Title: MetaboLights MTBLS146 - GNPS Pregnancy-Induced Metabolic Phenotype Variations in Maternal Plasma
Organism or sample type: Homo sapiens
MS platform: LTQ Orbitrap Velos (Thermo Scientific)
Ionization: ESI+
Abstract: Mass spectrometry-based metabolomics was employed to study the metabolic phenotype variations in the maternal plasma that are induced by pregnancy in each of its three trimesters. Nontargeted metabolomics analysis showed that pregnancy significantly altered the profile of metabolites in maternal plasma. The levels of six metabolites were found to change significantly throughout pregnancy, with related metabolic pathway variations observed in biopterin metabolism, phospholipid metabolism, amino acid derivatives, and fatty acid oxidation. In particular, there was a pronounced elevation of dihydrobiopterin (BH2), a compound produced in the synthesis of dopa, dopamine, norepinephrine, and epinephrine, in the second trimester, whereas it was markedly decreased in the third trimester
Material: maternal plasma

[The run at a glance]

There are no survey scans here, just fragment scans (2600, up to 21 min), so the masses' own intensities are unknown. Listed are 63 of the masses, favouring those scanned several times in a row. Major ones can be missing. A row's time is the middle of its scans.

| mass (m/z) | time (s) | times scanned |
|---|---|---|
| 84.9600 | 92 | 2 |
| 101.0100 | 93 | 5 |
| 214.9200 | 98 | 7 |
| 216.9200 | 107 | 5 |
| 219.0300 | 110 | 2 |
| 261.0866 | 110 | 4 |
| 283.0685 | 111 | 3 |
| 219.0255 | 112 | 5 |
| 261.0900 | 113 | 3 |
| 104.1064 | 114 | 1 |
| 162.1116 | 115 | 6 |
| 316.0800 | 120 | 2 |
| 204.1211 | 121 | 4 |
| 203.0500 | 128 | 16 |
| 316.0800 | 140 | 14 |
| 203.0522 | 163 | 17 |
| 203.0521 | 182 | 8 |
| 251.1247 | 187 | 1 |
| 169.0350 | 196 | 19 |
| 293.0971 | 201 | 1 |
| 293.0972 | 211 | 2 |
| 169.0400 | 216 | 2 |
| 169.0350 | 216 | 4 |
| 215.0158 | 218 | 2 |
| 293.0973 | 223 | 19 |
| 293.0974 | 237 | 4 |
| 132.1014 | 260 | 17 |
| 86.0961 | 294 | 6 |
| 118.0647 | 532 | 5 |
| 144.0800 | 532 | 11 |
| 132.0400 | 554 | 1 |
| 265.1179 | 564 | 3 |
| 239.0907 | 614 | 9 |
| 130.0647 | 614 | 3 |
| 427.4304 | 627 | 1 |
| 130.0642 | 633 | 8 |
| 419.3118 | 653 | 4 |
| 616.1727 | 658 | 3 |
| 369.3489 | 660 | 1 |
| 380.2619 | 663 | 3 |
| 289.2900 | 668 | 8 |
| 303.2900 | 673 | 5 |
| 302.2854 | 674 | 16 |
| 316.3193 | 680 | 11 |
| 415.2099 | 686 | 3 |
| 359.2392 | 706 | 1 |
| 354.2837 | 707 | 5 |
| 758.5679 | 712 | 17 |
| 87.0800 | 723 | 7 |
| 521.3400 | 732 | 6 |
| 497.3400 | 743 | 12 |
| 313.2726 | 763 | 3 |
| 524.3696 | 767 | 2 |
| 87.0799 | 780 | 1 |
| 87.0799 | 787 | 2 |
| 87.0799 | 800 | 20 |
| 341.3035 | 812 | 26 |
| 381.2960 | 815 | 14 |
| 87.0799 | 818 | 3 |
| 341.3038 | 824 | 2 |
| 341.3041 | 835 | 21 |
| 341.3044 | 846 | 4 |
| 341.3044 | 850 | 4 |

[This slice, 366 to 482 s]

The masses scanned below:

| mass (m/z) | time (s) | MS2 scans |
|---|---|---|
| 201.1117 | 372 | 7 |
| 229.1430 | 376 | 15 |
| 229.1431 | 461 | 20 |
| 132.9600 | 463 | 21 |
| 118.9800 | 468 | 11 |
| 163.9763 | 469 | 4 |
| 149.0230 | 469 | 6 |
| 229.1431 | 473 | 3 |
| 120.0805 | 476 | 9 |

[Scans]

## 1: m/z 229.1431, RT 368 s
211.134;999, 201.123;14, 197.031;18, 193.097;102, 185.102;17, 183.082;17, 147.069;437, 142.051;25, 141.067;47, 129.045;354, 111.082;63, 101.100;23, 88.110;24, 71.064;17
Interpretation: Best ion formula, uncertain: C12H21O4+. A better scan would help confirm this. (p = 0.83).
Peak assignments: 111.082: C7H11O+; 211.134: C12H19O3+ loss of H2O

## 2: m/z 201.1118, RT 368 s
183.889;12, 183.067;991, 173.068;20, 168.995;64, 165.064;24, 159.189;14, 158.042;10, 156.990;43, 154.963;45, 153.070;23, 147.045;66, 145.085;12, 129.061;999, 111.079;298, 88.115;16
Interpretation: Best ion formula, uncertain: C10H17O4+. A better scan would help confirm this. Some main peaks are unassigned, so the spectrum may be mixed.

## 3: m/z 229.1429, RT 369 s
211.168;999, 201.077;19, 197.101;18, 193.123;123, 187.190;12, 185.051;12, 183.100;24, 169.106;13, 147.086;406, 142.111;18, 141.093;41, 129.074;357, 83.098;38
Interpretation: Composition C12H21O4+; not identified further. A better scan would help confirm this. Some main peaks are unassigned, so the spectrum may be mixed.

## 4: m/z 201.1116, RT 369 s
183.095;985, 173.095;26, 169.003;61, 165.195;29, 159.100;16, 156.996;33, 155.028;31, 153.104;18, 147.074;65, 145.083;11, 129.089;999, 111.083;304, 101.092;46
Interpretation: Best ion formula, uncertain: C10H17O4+. A better scan would help confirm this. Some main peaks are unassigned, so the spectrum may be mixed.

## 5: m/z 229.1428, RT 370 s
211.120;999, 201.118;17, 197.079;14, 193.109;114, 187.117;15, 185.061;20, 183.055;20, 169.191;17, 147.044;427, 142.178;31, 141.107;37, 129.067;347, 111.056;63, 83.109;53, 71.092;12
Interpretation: Best ion formula, uncertain: C12H21O4+. A better scan would help confirm this. Some main peaks are unassigned, so the spectrum may be mixed.

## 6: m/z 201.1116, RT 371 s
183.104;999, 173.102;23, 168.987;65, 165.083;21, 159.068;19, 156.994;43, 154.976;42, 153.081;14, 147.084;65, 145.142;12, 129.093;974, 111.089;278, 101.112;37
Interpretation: Best ion formula, uncertain: C10H17O4+. A better scan would help confirm this. Some main peaks are unassigned, so the spectrum may be mixed.

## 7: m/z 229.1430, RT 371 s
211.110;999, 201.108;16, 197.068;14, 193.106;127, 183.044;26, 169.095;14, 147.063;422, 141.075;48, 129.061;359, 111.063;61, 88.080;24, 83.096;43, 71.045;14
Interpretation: Composition C12H21O4+; not identified further. A better scan would help confirm this. Some main peaks are unassigned, so the spectrum may be mixed.

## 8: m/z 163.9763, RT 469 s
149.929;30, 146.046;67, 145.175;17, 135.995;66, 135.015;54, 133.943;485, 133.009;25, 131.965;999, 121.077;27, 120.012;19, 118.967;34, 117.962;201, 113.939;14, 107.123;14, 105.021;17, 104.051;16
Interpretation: Likely inorganic or metal-containing ion. A better scan would help confirm this. (p = 0.78)

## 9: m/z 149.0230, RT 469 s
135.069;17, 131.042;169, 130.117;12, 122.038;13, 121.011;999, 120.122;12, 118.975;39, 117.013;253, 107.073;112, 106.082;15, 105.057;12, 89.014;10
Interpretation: Best ion formula, uncertain: C8H5O3+. A better scan would help confirm this. Some main peaks are unassigned, so the spectrum may be mixed.

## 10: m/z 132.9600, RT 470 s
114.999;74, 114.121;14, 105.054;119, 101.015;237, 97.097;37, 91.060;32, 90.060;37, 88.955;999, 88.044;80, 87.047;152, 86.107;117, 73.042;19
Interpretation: Likely inorganic or metal-containing ion. A better scan would help confirm this. (p = 0.78)

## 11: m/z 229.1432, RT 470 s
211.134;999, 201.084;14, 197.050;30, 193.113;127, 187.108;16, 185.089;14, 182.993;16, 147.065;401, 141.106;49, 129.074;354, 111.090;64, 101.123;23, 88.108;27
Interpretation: Ion C12H21O4+, likely [M+H]+ of C12H20O4; structure open. (p = 0.71).
Peak assignments: 147.065: C6H11O4+ loss of C6H10; 211.134: C12H19O3+ loss of H2O

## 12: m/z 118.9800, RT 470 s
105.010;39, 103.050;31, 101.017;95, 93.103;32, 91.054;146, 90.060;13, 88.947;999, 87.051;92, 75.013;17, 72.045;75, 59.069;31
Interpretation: Likely inorganic or metal-containing ion. A better scan would help confirm this. (p = 0.78)

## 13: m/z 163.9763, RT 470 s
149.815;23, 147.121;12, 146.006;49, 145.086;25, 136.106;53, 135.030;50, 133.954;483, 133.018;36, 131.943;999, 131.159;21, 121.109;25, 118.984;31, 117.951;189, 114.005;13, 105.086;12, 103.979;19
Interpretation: Likely inorganic or metal-containing ion. A better scan would help confirm this. (p = 0.76)

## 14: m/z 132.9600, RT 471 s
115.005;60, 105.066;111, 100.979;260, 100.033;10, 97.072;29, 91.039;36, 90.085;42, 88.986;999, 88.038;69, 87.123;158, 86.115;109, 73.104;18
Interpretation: Likely inorganic or metal-containing ion. A better scan would help confirm this. (p = 0.78)

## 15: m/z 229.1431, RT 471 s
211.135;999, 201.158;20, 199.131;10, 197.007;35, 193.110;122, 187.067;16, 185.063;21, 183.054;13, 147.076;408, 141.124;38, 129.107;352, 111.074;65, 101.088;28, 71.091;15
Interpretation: Ion C12H21O4+, likely [M+H]+ of C12H20O4; structure open.

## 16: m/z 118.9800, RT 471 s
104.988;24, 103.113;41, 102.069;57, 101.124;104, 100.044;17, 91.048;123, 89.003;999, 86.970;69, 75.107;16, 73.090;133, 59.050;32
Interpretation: Likely inorganic or metal-containing ion. A better scan would help confirm this. (p = 0.78)

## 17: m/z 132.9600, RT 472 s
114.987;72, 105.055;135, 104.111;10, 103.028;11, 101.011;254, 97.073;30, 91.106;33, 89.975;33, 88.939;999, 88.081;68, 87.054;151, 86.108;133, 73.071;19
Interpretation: Likely inorganic or metal-containing ion. A better scan would help confirm this. (p = 0.78)

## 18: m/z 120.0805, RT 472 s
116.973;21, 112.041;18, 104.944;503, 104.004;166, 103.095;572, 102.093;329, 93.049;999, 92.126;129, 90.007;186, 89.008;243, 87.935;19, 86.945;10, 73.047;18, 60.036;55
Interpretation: Best ion formula, uncertain: C8H10N+. A better scan would help confirm this. Some main peaks are unassigned, so the spectrum may be mixed.

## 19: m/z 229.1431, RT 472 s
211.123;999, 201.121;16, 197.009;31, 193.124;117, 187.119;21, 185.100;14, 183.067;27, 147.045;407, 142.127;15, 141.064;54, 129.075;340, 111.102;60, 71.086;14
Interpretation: Composition C12H21O4+; not identified further. A better scan would help confirm this. Some main peaks are unassigned, so the spectrum may be mixed.

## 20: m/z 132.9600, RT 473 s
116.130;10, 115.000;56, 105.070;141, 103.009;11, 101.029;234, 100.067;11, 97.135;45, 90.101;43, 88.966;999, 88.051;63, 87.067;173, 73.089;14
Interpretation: Likely inorganic or metal-containing ion. A better scan would help confirm this. (p = 0.78)

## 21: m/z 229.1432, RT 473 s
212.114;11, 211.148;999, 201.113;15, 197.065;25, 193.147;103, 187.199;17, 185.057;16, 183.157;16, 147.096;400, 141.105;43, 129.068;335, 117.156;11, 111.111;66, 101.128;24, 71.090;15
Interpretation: Best ion formula, uncertain: C12H21O4+. A better scan would help confirm this. Some main peaks are unassigned, so the spectrum may be mixed.

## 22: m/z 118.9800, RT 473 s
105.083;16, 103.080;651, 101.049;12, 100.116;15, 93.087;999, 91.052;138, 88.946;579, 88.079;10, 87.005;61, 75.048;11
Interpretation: Likely inorganic or metal-containing ion. A better scan would help confirm this. (p = 0.78)

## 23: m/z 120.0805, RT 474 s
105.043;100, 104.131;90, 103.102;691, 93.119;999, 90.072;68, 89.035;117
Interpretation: Best ion formula, uncertain: C8H10N+. A better scan would help confirm this. Some main peaks are unassigned, so the spectrum may be mixed.

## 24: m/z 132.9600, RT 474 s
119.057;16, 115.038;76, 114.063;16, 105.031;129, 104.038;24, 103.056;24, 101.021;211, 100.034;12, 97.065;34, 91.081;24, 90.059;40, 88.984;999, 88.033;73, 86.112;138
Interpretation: Likely inorganic or metal-containing ion. A better scan would help confirm this. (p = 0.78)

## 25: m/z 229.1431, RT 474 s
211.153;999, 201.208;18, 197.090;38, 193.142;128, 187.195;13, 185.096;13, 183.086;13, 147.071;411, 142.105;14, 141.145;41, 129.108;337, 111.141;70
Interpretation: Composition C12H21O4+; not identified further. A better scan would help confirm this. Some main peaks are unassigned, so the spectrum may be mixed.

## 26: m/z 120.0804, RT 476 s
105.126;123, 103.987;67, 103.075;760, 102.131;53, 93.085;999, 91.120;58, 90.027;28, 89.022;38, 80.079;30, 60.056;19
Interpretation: Composition C8H10N+; not identified further. A better scan would help confirm this. Some main peaks are unassigned, so the spectrum may be mixed.

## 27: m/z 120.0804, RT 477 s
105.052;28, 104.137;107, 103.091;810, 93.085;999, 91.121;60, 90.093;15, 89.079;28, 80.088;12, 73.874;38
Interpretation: Best ion formula, uncertain: C8H10N+. A better scan would help confirm this. Some main peaks are unassigned, so the spectrum may be mixed.

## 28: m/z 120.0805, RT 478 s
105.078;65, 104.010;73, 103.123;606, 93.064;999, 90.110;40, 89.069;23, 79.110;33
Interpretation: Best ion formula, uncertain: C8H10N+. A better scan would help confirm this. Some main peaks are unassigned, so the spectrum may be mixed.

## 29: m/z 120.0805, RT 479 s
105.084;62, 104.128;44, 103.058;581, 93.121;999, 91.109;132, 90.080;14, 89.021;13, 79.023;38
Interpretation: Composition C8H10N+; not identified further. A better scan would help confirm this. Some main peaks are unassigned, so the spectrum may be mixed.

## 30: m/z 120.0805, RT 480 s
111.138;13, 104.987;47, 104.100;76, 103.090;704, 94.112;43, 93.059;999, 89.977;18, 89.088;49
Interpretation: Best ion formula, uncertain: C8H10N+. A better scan would help confirm this. (p = 0.65)

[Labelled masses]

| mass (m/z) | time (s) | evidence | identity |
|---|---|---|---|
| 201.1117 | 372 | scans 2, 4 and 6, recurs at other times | tentatively C10H17O4+ (the spectrum may be mixed) (perhaps background, or a peak's tail) |
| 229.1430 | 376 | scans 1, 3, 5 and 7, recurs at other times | tentatively C12H21O4+ (perhaps background, or a peak's tail) |
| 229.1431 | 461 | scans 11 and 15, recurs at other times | probably C12H20O4 [M+H]+ (perhaps background, or a peak's tail) |
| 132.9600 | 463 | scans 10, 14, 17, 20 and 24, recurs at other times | probably an inorganic or metal-containing ion (perhaps background, or a peak's tail) |
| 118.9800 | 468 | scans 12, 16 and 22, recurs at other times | probably an inorganic or metal-containing ion (perhaps background, or a peak's tail) |
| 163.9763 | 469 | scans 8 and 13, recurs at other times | probably an inorganic or metal-containing ion (perhaps background, or a peak's tail) |
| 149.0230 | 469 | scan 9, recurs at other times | tentatively C8H5O3+ (the spectrum may be mixed) (perhaps background, or a peak's tail) |
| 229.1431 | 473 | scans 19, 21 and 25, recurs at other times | probably C12H21O4+ (the spectrum may be mixed) (perhaps background, or a peak's tail) |
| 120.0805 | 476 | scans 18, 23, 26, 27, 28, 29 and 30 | tentatively C8H10N+ (the spectrum may be mixed) |